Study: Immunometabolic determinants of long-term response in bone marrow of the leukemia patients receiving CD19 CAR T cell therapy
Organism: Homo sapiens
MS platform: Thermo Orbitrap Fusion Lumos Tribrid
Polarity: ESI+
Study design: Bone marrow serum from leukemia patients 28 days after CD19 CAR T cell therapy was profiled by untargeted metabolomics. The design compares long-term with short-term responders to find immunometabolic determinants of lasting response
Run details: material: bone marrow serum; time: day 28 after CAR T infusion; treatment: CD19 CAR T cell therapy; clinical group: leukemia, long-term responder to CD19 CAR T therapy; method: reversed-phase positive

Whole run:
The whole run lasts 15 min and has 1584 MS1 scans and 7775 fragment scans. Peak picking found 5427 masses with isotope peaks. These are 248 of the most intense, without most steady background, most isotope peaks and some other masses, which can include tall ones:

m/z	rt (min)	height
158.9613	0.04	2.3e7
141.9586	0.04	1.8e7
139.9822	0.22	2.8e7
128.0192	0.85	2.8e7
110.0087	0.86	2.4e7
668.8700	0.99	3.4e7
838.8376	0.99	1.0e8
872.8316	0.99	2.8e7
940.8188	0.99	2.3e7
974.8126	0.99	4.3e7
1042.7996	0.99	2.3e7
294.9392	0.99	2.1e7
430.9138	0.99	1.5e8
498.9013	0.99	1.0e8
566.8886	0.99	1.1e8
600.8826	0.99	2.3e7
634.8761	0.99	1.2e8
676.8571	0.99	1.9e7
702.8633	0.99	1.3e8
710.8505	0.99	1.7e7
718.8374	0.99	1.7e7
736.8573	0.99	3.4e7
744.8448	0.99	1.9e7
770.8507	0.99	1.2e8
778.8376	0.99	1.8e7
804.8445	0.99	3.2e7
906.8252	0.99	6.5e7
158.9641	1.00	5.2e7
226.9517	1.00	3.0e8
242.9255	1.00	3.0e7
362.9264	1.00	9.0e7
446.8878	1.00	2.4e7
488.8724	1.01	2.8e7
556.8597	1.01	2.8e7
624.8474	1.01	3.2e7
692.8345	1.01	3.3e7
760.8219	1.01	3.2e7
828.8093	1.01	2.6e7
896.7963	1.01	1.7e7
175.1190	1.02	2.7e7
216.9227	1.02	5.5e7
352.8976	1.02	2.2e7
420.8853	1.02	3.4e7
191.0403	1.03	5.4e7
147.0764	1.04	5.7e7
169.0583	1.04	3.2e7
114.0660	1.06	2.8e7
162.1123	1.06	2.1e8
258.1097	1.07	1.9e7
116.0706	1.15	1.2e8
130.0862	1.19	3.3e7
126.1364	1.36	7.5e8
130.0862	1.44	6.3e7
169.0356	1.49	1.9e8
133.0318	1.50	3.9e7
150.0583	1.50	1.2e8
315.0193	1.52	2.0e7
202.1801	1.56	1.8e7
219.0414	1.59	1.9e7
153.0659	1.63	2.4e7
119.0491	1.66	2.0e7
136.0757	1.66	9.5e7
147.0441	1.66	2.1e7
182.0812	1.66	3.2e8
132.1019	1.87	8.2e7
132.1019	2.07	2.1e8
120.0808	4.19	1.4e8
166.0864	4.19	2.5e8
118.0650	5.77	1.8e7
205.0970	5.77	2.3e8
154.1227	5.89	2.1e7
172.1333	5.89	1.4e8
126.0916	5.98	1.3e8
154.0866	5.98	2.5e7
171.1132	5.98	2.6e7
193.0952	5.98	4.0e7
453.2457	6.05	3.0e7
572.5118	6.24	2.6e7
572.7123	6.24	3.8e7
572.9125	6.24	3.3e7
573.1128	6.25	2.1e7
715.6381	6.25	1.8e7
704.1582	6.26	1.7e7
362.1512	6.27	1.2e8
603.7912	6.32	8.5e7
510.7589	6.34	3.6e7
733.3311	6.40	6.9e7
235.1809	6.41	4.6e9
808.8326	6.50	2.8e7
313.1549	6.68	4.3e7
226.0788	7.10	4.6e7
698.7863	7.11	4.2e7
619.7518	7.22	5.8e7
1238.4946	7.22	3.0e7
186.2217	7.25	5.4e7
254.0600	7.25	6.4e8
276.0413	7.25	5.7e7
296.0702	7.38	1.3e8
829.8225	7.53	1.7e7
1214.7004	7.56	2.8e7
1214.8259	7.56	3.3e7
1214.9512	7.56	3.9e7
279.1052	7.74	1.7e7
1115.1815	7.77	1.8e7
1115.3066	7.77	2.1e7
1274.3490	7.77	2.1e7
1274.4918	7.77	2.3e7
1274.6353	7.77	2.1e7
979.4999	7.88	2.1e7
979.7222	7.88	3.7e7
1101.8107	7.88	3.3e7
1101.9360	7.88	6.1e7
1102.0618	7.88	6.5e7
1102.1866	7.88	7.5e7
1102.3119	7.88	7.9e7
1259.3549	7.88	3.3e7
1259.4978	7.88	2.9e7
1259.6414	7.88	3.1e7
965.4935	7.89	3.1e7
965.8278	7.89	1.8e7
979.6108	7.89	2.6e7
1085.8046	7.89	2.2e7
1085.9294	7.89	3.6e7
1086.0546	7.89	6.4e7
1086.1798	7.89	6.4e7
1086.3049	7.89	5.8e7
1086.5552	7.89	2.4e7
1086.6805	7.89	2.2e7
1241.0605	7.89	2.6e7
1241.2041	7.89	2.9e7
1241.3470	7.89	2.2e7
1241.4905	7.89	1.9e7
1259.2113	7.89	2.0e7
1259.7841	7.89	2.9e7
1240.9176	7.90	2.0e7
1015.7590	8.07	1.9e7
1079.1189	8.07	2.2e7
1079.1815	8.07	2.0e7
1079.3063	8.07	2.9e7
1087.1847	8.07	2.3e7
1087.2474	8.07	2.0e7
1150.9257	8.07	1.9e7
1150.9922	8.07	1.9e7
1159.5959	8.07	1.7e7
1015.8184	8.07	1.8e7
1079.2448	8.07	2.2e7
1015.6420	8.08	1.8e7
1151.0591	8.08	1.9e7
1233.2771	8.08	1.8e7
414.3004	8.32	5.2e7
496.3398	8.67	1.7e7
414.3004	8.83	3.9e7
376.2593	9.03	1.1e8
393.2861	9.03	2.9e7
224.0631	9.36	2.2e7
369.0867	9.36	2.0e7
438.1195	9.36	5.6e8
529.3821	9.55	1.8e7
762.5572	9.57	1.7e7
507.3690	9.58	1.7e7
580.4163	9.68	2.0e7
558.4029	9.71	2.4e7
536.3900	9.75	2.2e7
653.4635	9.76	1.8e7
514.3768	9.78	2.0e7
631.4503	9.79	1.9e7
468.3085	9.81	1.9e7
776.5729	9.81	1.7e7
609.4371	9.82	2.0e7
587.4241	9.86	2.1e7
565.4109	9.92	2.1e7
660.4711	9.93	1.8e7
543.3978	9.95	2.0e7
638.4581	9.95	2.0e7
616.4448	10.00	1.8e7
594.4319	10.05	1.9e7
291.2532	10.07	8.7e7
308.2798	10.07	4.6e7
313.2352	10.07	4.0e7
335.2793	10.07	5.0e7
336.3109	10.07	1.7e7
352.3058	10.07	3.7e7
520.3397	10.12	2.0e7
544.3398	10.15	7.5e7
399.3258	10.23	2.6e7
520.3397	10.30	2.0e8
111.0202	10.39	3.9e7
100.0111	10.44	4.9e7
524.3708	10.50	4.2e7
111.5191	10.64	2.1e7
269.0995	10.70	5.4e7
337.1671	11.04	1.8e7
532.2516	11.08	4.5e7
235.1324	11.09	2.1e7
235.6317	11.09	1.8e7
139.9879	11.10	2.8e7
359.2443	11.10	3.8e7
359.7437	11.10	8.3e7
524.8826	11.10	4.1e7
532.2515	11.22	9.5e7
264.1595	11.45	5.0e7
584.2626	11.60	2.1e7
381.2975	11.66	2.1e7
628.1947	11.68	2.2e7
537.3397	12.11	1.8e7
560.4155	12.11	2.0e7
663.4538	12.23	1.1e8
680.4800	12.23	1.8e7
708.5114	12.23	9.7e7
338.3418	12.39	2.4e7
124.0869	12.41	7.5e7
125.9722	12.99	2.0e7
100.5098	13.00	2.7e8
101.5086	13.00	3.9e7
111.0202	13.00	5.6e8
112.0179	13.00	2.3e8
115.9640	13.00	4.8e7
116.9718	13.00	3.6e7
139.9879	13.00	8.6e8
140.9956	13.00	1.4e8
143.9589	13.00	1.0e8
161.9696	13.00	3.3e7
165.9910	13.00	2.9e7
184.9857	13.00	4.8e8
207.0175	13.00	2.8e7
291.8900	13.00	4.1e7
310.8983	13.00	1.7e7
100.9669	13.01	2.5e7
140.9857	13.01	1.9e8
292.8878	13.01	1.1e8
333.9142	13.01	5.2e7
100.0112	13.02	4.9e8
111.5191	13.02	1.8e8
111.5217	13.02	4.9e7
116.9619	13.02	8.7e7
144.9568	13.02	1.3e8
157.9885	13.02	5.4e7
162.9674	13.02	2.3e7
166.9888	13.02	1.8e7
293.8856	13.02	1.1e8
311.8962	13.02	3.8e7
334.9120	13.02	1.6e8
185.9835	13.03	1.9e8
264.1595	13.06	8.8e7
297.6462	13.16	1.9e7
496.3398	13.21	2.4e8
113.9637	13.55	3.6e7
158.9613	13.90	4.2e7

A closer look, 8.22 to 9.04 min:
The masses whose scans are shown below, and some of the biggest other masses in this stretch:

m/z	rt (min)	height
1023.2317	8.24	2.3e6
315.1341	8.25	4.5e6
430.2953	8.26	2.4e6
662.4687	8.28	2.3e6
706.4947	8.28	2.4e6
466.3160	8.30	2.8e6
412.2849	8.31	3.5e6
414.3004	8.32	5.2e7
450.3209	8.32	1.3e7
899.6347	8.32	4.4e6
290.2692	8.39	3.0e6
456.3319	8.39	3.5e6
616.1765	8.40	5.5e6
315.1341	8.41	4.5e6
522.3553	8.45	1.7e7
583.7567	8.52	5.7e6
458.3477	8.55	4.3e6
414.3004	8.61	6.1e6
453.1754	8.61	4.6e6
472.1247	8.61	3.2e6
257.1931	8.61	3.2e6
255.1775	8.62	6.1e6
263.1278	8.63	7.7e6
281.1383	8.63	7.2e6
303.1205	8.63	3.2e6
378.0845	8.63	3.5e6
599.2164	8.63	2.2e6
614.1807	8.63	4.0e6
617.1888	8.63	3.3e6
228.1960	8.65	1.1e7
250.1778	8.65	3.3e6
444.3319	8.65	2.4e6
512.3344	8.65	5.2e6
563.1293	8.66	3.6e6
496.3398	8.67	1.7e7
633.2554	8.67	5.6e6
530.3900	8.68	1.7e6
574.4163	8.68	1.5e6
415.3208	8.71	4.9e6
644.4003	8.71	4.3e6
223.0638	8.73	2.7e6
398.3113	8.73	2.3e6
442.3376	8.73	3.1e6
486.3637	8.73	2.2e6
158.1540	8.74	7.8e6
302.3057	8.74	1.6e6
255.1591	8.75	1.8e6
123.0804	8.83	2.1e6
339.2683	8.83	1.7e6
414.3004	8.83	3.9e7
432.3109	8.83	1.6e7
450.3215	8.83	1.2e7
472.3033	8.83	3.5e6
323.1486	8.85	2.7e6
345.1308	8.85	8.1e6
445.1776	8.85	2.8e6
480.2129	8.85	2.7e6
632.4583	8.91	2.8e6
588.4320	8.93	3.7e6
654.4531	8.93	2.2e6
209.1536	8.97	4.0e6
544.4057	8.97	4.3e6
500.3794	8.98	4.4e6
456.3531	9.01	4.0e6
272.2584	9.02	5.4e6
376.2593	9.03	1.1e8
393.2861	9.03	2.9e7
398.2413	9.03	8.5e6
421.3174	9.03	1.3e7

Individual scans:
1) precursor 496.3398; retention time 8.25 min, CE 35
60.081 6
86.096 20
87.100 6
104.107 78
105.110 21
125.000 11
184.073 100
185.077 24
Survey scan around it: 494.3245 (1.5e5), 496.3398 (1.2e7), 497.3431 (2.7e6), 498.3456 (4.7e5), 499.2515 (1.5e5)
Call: LPC 16:0, C24H50NO7P, [M+H]+; lysophosphatidylcholine by its class-specific fragments.
Peak formulas, by exact mass: 184.073 = C5H15NO4P+; 125.000 = C2H6O4P+; 104.107 = C5H14NO+; 86.096 = C5H12N+; 60.081 = C3H10N+

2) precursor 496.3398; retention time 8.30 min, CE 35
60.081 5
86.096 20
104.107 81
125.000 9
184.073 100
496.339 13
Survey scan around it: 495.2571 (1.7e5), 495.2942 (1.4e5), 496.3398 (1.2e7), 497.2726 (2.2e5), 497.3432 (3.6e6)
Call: LPC 16:0, C24H50NO7P, [M+H]+; lysophosphatidylcholine by its class-specific fragments.
Peak formulas, by exact mass: 496.339 = precursor; 184.073 = C5H15NO4P+; 125.000 = C2H6O4P+; 104.107 = C5H14NO+; 86.096 = C5H12N+; 60.081 = C3H10N+

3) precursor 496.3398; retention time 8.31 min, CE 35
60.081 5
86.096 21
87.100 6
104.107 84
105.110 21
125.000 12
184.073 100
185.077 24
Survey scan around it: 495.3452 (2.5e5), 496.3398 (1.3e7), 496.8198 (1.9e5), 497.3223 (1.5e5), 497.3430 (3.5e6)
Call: lysophosphatidylcholine; LPC 16:0; C24H50NO7P; [M+H]+.
Peak formulas, by exact mass: 184.073 = C5H15NO4P+; 125.000 = C2H6O4P+; 104.107 = C5H14NO+; 86.096 = C5H12N+; 60.081 = C3H10N+

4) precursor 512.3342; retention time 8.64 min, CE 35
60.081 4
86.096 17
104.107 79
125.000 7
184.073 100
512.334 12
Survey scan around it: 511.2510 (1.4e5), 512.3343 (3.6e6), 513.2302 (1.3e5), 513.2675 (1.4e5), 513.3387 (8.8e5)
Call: Tentatively the lipid LPC 16:0;O (C24H50NO8P, [M+H]+). Confidence 0.99.
Peak formulas, by exact mass: 512.334 = precursor; 184.073 = C5H15NO4P+; 125.000 = C2H6O4P+; 104.107 = C5H14NO+; 86.096 = C5H12N+; 60.081 = C3H10N+

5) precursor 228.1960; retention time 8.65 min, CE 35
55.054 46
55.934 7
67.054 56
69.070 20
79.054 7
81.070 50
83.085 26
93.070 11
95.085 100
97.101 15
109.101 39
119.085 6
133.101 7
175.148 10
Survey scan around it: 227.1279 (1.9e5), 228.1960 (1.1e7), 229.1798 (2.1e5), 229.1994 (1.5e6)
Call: Ion formula C13H26NO2+; adduct and structure open. Confidence 1.00.
Peak formulas, by exact mass: 175.148 = C13H19+ (2 H2O + NH3 lost); 133.101 = C10H13+; 119.085 = C9H11+; 109.101 = C8H13+; 97.101 = C7H13+; 95.085 = C7H11+; 93.070 = C7H9+; 83.085 = C6H11+; 81.070 = C6H9+; 79.054 = C6H7+; 69.070 = C5H9+; 67.054 = C5H7+; 55.054 = C4H7+

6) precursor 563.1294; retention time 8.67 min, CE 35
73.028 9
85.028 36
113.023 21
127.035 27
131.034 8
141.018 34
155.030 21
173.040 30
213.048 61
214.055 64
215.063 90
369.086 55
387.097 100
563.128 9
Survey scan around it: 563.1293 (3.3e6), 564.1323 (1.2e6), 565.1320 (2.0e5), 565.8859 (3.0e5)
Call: Mass differences fit C6H8O6 to 387.097. Small ions: 141.018 C6H5O4+, 131.034 C5H7O4+, 113.023 C5H5O3+, 85.028 C4H5O2+, 73.028 C3H5O2+.

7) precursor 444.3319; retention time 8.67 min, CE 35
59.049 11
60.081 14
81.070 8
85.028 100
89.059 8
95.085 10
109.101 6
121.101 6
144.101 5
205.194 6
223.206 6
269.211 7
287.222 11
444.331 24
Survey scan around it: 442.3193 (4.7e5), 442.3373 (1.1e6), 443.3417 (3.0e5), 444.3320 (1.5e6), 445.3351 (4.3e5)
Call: Lipid: CAR 17:1;O2 (C24H45NO6, [M+H]+).
Peak formulas, by exact mass: 444.331 = precursor; 287.222 = C16H31O4+; 269.211 = C16H29O3+; 223.206 = C15H27O+; 205.194 = C15H25+; 144.101 = C7H14NO2+; 121.101 = C9H13+; 109.101 = C8H13+; 95.085 = C7H11+; 85.028 = C4H5O2+; 81.070 = C6H9+; 60.081 = C3H10N+; 59.049 = C3H7O+

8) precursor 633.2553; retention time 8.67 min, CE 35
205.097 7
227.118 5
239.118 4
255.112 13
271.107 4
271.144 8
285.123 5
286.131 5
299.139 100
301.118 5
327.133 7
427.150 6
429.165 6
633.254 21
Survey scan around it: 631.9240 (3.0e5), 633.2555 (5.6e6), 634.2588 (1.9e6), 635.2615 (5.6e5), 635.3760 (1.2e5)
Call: Ion formula probably C33H37N4O9+. Confidence 0.66.
Peak formulas, by exact mass: 633.254 = precursor; 429.165 = C22H25N2O7+; 427.150 = C22H23N2O7+; 327.133 = C18H19N2O4+; 301.118 = C16H17N2O4+; 299.139 = C17H19N2O3+; 285.123 = C16H17N2O3+; 271.144 = C16H19N2O2+; 271.107 = C15H15N2O3+; 255.112 = C15H15N2O2+; 239.118 = C15H15N2O+; 227.118 = C14H15N2O+; 205.097 = C11H13N2O2+

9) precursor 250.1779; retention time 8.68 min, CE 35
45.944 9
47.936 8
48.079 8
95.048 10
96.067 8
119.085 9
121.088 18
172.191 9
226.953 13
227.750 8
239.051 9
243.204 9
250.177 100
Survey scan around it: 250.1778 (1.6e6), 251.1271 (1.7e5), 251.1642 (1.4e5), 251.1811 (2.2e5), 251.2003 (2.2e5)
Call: Ion formula C13H25NNaO2+; adduct and structure open. This ion alone may not settle the call.

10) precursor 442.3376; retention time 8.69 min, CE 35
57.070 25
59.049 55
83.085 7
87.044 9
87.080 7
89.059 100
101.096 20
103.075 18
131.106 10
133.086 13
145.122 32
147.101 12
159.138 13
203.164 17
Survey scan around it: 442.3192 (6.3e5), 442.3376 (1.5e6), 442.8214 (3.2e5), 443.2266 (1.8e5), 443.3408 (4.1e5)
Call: Likely formula C21H44O8 ([M+NH4]+, ion C21H48NO8+). Confidence 0.95. Likely class: Organooxygen compounds.
Peak formulas, by exact mass: 203.164 = C11H23O3+; 159.138 = C9H19O2+; 147.101 = C7H15O3+; 145.122 = C8H17O2+; 133.086 = C6H13O3+; 131.106 = C7H15O2+; 103.075 = C5H11O2+; 101.096 = C6H13O+; 89.059 = C4H9O2+; 87.080 = C5H11O+; 87.044 = C4H7O2+; 83.085 = C6H11+; 59.049 = C3H7O+; 57.070 = C4H9+
Ranked candidates for C21H44O8 [M+NH4]+: 0.07 CCCCOCCOCCOCCOCCOCCOCCOCCOCCC (in silico); 0.05 CCCCOCCOCCOCCOCCOCCOCCOCCOC(C)C; 0.88 other

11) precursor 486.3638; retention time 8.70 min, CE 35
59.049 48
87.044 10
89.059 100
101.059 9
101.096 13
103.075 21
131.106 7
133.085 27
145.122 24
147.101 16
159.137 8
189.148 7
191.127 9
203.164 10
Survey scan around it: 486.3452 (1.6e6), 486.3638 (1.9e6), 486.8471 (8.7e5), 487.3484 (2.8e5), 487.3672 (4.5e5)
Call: Likely formula C23H48O9 ([M+NH4]+, ion C23H52NO9+). Confidence 0.96. Likely class: Organooxygen compounds.
Peak formulas, by exact mass: 203.164 = C11H23O3+; 191.127 = C9H19O4+; 189.148 = C10H21O3+; 159.137 = C9H19O2+; 147.101 = C7H15O3+; 145.122 = C8H17O2+; 133.085 = C6H13O3+; 131.106 = C7H15O2+; 103.075 = C5H11O2+; 101.096 = C6H13O+; 101.059 = C5H9O2+; 89.059 = C4H9O2+; 87.044 = C4H7O2+; 59.049 = C3H7O+

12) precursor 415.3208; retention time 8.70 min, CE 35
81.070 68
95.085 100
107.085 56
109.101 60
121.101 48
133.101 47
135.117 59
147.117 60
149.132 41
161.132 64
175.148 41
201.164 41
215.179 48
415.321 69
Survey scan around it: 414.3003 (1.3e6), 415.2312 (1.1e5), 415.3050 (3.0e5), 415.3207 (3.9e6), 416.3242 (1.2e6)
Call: Ion formula C27H43O3+; adduct and structure open. Confidence 1.00.
Peak formulas, by exact mass: 415.321 = precursor; 215.179 = C16H23+; 201.164 = C15H21+; 175.148 = C13H19+; 161.132 = C12H17+; 149.132 = C11H17+; 147.117 = C11H15+; 135.117 = C10H15+; 133.101 = C10H13+; 121.101 = C9H13+; 109.101 = C8H13+; 107.085 = C8H11+; 95.085 = C7H11+; 81.070 = C6H9+

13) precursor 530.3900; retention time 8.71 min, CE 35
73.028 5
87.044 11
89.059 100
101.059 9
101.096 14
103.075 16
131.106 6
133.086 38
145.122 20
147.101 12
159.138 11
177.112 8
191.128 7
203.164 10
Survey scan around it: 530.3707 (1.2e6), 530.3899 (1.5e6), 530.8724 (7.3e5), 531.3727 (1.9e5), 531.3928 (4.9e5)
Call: Likely formula C25H52O10 ([M+NH4]+, ion C25H56NO10+). Confidence 0.80. Likely class: Organooxygen compounds. The spectrum may be mixed.
Peak formulas, by exact mass: 203.164 = C11H23O3+; 191.128 = C9H19O4+; 177.112 = C8H17O4+; 159.138 = C9H19O2+; 147.101 = C7H15O3+; 145.122 = C8H17O2+; 133.086 = C6H13O3+; 131.106 = C7H15O2+; 103.075 = C5H11O2+; 101.096 = C6H13O+; 101.059 = C5H9O2+; 89.059 = C4H9O2+; 87.044 = C4H7O2+; 73.028 = C3H5O2+
Ranked candidates for C25H52O10 [M+NH4]+: 0.07 CCCCOCCOCCOCCOCCOCCOCCOCCOCCOCCOC(C)C; 0.03 CCCCOCCOCCOCCOCCOCCOCCOCCOCCOCCOCCC (in silico); 0.90 other

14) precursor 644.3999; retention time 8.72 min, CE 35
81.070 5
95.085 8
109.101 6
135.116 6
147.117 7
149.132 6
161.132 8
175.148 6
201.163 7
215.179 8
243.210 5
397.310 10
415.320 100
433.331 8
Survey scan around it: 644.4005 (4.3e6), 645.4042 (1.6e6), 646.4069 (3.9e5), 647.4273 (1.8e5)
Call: Likely formula C33H54O11 ([M+NH4]+, ion C33H58NO11+). Confidence 0.93.
Peak formulas, by exact mass: 433.331 = C27H45O4+; 415.320 = C27H43O3+; 243.210 = C18H27+; 215.179 = C16H23+; 201.163 = C15H21+; 175.148 = C13H19+; 161.132 = C12H17+; 149.132 = C11H17+; 147.117 = C11H15+; 135.116 = C10H15+; 109.101 = C8H13+; 95.085 = C7H11+; 81.070 = C6H9+

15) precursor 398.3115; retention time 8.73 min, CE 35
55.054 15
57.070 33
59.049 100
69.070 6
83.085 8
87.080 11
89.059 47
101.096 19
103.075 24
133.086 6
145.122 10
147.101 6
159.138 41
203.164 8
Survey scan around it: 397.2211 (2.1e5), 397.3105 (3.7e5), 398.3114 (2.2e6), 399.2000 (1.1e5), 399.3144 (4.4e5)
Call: Likely formula C19H40O7 ([M+NH4]+, ion C19H44NO7+). Confidence 0.98.
Peak formulas, by exact mass: 203.164 = C11H23O3+; 159.138 = C9H19O2+; 147.101 = C7H15O3+; 145.122 = C8H17O2+; 133.086 = C6H13O3+; 103.075 = C5H11O2+; 101.096 = C6H13O+; 89.059 = C4H9O2+; 87.080 = C5H11O+; 83.085 = C6H11+; 69.070 = C5H9+; 59.049 = C3H7O+; 57.070 = C4H9+; 55.054 = C4H7+
Ranked candidates for C19H40O7 [M+NH4]+: 0.11 CCCCOCCOCCOCCOCCOCCOCCOCCC; 0.89 other

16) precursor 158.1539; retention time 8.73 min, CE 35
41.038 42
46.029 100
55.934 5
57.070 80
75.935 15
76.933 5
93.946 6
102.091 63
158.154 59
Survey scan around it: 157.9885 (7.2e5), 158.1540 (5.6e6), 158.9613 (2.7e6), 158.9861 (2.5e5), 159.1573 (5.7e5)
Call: Likely formula C9H19NO ([M+H]+, ion C9H20NO+). Confidence 0.98.
Peak formulas, by exact mass: 158.154 = precursor; 102.091 = C5H12NO+ (C4H8 lost); 57.070 = C4H9+; 46.029 = CH4NO+; 41.038 = C3H5+

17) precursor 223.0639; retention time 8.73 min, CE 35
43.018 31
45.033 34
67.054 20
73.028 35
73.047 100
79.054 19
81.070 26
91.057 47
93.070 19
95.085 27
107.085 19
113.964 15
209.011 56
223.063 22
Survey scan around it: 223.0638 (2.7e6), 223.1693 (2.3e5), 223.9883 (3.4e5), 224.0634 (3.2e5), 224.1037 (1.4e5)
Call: Small ions: 107.085 C8H11+, 95.085 C7H11+, 93.070 C7H9+, 81.070 C6H9+, 79.054 C6H7+, 73.028 C3H5O2+, 67.054 C5H7+, 45.033 C2H5O+, 43.018 C2H3O+.

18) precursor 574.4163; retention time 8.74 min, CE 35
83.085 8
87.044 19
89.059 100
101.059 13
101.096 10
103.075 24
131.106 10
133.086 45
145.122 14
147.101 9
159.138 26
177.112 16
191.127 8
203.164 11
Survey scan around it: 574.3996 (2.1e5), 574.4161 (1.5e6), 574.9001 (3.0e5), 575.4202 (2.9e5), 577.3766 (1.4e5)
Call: Likely formula C27H56O11 ([M+NH4]+, ion C27H60NO11+). Confidence 0.95. Likely class: Organooxygen compounds.
Peak formulas, by exact mass: 203.164 = C11H23O3+; 191.127 = C9H19O4+; 177.112 = C8H17O4+; 159.138 = C9H19O2+; 147.101 = C7H15O3+; 145.122 = C8H17O2+; 133.086 = C6H13O3+; 131.106 = C7H15O2+; 103.075 = C5H11O2+; 101.096 = C6H13O+; 101.059 = C5H9O2+; 89.059 = C4H9O2+; 87.044 = C4H7O2+; 83.085 = C6H11+

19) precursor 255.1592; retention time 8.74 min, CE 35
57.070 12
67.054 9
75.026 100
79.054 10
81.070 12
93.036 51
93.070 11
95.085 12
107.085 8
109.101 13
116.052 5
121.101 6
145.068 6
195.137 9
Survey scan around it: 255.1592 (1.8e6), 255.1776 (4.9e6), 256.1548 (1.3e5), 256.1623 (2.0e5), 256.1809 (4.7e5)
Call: Ion formula probably C14H23O4+. This scan alone may not settle the call. Much of the strong signal is not assigned to this ion. The spectrum may be mixed.

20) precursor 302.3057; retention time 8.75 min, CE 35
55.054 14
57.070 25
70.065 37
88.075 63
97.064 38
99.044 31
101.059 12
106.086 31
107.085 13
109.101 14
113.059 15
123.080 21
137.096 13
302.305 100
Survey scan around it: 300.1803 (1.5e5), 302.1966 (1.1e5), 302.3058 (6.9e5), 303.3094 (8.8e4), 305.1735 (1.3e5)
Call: Ion formula C18H40NO2+; adduct and structure open. Confidence 1.00.
Peak formulas, by exact mass: 302.305 = precursor; 109.101 = C8H13+; 107.085 = C8H11+; 101.059 = C5H9O2+; 97.064 = C6H9O+; 57.070 = C4H9+; 55.054 = C4H7+

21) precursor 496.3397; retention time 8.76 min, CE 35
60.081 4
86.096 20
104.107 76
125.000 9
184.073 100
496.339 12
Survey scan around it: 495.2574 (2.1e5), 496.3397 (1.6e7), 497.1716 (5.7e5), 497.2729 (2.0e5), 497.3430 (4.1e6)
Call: Level 3: LPC 16:0 | C24H50NO7P | [M+H]+.
Peak formulas, by exact mass: 496.339 = precursor; 184.073 = C5H15NO4P+; 125.000 = C2H6O4P+; 104.107 = C5H14NO+; 86.096 = C5H12N+; 60.081 = C3H10N+

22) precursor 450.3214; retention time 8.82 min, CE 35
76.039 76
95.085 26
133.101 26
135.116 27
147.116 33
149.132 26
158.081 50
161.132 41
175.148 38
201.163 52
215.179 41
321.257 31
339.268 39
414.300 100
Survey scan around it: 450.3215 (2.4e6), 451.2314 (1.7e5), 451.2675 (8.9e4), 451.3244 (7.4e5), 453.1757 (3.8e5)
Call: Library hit: Glycoursodeoxycholic acid; C26H43NO5; [M+H]+; C(=O)(CCC(C)C1CCC2C3C(O)CC4CC(O)CCC4(C)C3CCC12C)NCC(=O)O.
Peak formulas, by exact mass: 414.300 = C26H40NO3+ (2 H2O lost); 339.268 = C24H35O+; 321.257 = C24H33+; 215.179 = C16H23+; 201.163 = C15H21+; 175.148 = C13H19+; 161.132 = C12H17+; 158.081 = C7H12NO3+ (piece *C(C)CCC(=O)NCC(=O)O); 149.132 = C11H17+; 147.116 = C11H15+; 135.116 = C10H15+; 133.101 = C10H13+; 95.085 = C7H11+; 76.039 = C2H6NO2+

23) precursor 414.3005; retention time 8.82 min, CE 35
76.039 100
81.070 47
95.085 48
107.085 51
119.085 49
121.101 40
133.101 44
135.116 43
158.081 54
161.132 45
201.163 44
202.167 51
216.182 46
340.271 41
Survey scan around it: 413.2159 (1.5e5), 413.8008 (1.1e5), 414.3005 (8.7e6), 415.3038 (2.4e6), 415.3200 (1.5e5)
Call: Elutes with scan 22, and the two masses fit one molecule, C26H43NO5, as [M+H]+ there and [M+H-2H2O]+ here. So this ion is probably C26H40NO3+.
Peak formulas, by exact mass: 201.163 = C15H21+; 161.132 = C12H17+; 158.081 = C7H12NO3+; 135.116 = C10H15+; 133.101 = C10H13+; 121.101 = C9H13+; 119.085 = C9H11+; 107.085 = C8H11+; 95.085 = C7H11+; 81.070 = C6H9+; 76.039 = C2H6NO2+

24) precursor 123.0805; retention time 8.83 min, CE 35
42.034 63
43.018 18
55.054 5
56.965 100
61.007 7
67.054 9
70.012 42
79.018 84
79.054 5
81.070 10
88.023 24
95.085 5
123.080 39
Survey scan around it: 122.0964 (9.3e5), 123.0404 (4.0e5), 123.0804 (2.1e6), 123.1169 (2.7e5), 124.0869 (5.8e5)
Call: Ion formula C8H11O+; adduct and structure open. Possibly formed in the source. Much of the strong signal is not assigned to this ion.

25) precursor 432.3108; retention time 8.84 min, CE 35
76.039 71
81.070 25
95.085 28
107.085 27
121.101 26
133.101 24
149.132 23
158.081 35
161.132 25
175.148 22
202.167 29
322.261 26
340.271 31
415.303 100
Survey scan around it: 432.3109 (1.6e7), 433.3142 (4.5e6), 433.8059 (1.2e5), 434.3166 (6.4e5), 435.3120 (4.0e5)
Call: Appears at about the same time as scan 22, and the two masses fit one molecule, C26H43NO5, as [M+H]+ there and [M+H-H2O]+ here. The ion is then C26H42NO4+.
Peak formulas, by exact mass: 175.148 = C13H19+; 161.132 = C12H17+; 158.081 = C7H12NO3+; 149.132 = C11H17+; 133.101 = C10H13+; 121.101 = C9H13+; 107.085 = C8H11+; 95.085 = C7H11+; 81.070 = C6H9+; 76.039 = C2H6NO2+

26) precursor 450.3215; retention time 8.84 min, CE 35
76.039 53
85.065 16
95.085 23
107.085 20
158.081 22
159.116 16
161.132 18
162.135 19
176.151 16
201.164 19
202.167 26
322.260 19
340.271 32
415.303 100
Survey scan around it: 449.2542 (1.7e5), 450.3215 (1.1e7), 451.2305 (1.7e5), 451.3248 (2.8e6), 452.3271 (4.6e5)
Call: Ion formula C26H44NO5+; adduct and structure open. Confidence 1.00. Likely class: Steroids and steroid derivatives.
Peak formulas, by exact mass: 201.164 = C15H21+; 161.132 = C12H17+; 159.116 = C12H15+; 158.081 = C7H12NO3+; 107.085 = C8H11+; 95.085 = C7H11+; 85.065 = C5H9O+; 76.039 = C2H6NO2+

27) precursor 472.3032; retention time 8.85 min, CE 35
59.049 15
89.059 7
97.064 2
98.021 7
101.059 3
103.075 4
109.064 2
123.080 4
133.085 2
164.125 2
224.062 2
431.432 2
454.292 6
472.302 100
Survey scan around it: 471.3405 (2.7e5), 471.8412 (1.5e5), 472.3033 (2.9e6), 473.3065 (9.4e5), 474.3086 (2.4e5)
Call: Comes out with scan 22, and together they fit one molecule, C26H43NO5, as [M+H]+ there and [M+Na]+ here. Tentatively Glycoursodeoxycholic acid, CC(CCC(=O)NCC(=O)O)C1CCC2C3C(O)CC4CC(O)CCC4(C)C3CCC12C or a related isomer (C26H43NO5, [M+Na]+). Confidence 0.59.
Peak formulas, by exact mass: 472.302 = precursor; 454.292 = C26H41NNaO4+ (H2O lost); 123.080 = C8H11O+; 109.064 = C7H9O+; 103.075 = C5H11O2+; 101.059 = C5H9O2+; 98.021 = C2H5NNaO2+; 97.064 = C6H9O+; 59.049 = C3H7O+

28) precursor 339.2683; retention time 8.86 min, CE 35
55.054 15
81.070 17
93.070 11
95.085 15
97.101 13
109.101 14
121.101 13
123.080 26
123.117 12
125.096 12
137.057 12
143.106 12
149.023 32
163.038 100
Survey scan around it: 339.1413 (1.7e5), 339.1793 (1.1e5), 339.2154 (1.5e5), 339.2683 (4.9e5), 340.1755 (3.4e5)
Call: Comes out with scan 22, which has this ion among its fragments, so it may be a piece formed before the scan. Without that clue: Ion formula C24H35O+; adduct and structure open. This scan alone may not settle the call. Confidence 0.97.
Peak formulas, by exact mass: 125.096 = C8H13O+; 123.117 = C9H15+; 123.080 = C8H11O+; 121.101 = C9H13+; 109.101 = C8H13+; 97.101 = C7H13+; 95.085 = C7H11+; 93.070 = C7H9+; 81.070 = C6H9+; 55.054 = C4H7+

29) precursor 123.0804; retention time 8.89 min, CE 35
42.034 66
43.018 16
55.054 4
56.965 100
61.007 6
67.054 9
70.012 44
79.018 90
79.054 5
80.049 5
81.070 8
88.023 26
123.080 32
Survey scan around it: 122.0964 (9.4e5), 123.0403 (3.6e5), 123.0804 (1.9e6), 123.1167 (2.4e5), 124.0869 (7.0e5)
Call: Ion formula C8H11O+; adduct and structure open. Possibly formed in the source. Much of the strong signal is not assigned to this ion.

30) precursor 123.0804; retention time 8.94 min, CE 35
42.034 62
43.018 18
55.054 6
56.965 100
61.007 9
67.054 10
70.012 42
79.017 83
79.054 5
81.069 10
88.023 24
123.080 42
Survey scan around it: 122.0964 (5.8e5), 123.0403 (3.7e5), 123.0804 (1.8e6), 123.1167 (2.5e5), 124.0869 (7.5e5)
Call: Likely formula C8H10O ([M+H]+, ion C8H11O+). Much of the strong signal is not assigned to this ion.

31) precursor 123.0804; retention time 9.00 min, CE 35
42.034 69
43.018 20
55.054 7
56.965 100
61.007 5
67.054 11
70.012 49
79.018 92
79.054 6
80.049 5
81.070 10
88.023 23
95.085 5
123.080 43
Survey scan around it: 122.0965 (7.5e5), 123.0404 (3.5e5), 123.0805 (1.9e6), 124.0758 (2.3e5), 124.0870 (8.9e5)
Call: Ion formula C8H11O+; adduct and structure open. Possibly formed in the source. Much of the strong signal is not assigned to this ion.

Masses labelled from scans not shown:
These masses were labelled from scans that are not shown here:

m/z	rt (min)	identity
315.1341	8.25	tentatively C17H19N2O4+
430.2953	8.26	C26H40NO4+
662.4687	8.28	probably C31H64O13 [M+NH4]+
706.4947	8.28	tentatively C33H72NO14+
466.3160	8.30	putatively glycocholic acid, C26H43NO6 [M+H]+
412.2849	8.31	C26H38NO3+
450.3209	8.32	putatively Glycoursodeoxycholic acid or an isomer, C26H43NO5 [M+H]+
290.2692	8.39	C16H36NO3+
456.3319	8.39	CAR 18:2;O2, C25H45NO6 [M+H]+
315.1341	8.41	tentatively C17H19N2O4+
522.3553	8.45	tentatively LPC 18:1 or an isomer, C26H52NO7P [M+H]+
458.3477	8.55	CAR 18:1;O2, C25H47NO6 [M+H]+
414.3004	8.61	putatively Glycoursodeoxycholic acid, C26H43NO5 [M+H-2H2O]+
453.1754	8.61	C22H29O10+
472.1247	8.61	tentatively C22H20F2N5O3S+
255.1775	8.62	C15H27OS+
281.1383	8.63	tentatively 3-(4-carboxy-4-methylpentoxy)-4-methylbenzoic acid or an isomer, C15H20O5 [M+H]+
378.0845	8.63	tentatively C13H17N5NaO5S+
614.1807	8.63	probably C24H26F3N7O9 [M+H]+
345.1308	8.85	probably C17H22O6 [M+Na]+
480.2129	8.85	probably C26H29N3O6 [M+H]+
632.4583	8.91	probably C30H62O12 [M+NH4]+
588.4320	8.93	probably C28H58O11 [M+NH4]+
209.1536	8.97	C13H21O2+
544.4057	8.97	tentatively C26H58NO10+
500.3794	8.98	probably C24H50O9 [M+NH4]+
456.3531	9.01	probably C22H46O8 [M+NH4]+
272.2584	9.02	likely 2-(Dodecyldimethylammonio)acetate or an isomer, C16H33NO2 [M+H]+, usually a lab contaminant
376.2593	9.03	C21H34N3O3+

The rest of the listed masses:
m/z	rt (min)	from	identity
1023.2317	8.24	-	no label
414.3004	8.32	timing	probably [M+H-2H2O]+ of the molecule that gives 450.3209 (putatively Glycoursodeoxycholic acid or an isomer)
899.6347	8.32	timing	probably [2M+H]+ of the molecule that gives 450.3209 (putatively Glycoursodeoxycholic acid or an isomer)
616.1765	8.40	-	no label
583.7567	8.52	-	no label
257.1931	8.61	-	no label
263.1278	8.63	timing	probably [M+H-H2O]+ of the molecule that gives 281.1383 (C15H20O5)
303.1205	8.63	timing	probably [M+Na]+ of the molecule that gives 281.1383 (C15H20O5)
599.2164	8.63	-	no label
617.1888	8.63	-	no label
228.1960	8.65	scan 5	C13H26NO2+
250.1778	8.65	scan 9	probably C13H25NNaO2+
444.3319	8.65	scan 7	CAR 17:1;O2, C24H45NO6 [M+H]+
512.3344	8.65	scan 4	tentatively LPC 16:0;O, C24H50NO8P [M+H]+
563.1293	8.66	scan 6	no label
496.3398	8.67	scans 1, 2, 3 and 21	LPC 16:0, C24H50NO7P [M+H]+
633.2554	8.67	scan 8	tentatively C33H37N4O9+
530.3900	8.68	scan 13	probably C25H52O10 [M+NH4]+ (the spectrum may be mixed)
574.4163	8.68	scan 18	probably C27H56O11 [M+NH4]+
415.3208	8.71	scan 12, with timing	C27H43O3+, probably an in-source fragment of the molecule that gives 644.4003 (C33H54O11)
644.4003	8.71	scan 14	probably C33H54O11 [M+NH4]+
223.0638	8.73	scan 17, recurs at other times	no label (perhaps background, or a peak's tail)
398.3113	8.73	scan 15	probably C19H40O7 [M+NH4]+
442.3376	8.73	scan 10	probably C21H44O8 [M+NH4]+
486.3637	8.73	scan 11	probably C23H48O9 [M+NH4]+
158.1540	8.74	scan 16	probably C9H19NO [M+H]+
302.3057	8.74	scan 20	C18H40NO2+
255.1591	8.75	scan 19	tentatively C14H23O4+ (the spectrum may be mixed)
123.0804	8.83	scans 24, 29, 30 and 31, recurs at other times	probably C8H10O [M+H]+ (the spectrum may be mixed) (perhaps background, or a peak's tail)
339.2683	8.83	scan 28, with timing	C24H35O+, probably an in-source fragment of the molecule that gives 450.3215 (putatively Glycoursodeoxycholic acid)
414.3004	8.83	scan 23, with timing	probably [M+H-2H2O]+ of the molecule that gives 450.3215 (putatively Glycoursodeoxycholic acid)
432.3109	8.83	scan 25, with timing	probably [M+H-H2O]+ of the molecule that gives 450.3215 (putatively Glycoursodeoxycholic acid)
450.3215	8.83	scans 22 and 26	putatively Glycoursodeoxycholic acid, C26H43NO5 [M+H]+
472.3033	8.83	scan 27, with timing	probably [M+Na]+ of the molecule that gives 450.3215 (putatively Glycoursodeoxycholic acid)
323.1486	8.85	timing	probably [M+H]+ of the molecule that gives 345.1308 (C17H22O6)
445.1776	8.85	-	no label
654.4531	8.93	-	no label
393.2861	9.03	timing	probably [M+NH4]+ of the molecule that gives 376.2593 (C21H33N3O3)
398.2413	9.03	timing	probably [M+Na]+ of the molecule that gives 376.2593 (C21H33N3O3)
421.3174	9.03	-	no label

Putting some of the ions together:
- At 8.32 min, 3 masses probably come from one molecule, putatively Glycoursodeoxycholic acid or an isomer (C26H43NO5): 450.3209 [M+H]+, 414.3004 [M+H-2H2O]+ and 899.6347 [2M+H]+.
- At 8.63 min, 3 masses probably come from one molecule, tentatively 3-(4-carboxy-4-methylpentoxy)-4-methylbenzoic acid or an isomer (C15H20O5): 281.1383 [M+H]+, 303.1205 [M+Na]+ and 263.1278 [M+H-H2O]+.
- At 8.71 min, 2 masses probably come from one molecule, C33H54O11: 644.4003 [M+NH4]+ and 415.3208 fragment.
- At 8.83 min, 5 masses probably come from one molecule, putatively Glycoursodeoxycholic acid (C26H43NO5): 450.3215 [M+H]+, 472.3033 [M+Na]+, 432.3109 [M+H-H2O]+, 414.3004 [M+H-2H2O]+ and 339.2683 fragment.
- At 8.85 min, 2 masses probably come from one molecule, C17H22O6: 345.1308 [M+Na]+ and 323.1486 [M+H]+.
- At 9.03 min, 3 masses probably come from one molecule, C21H33N3O3: 376.2593 [M+H]+, 398.2413 [M+Na]+ and 393.2861 [M+NH4]+.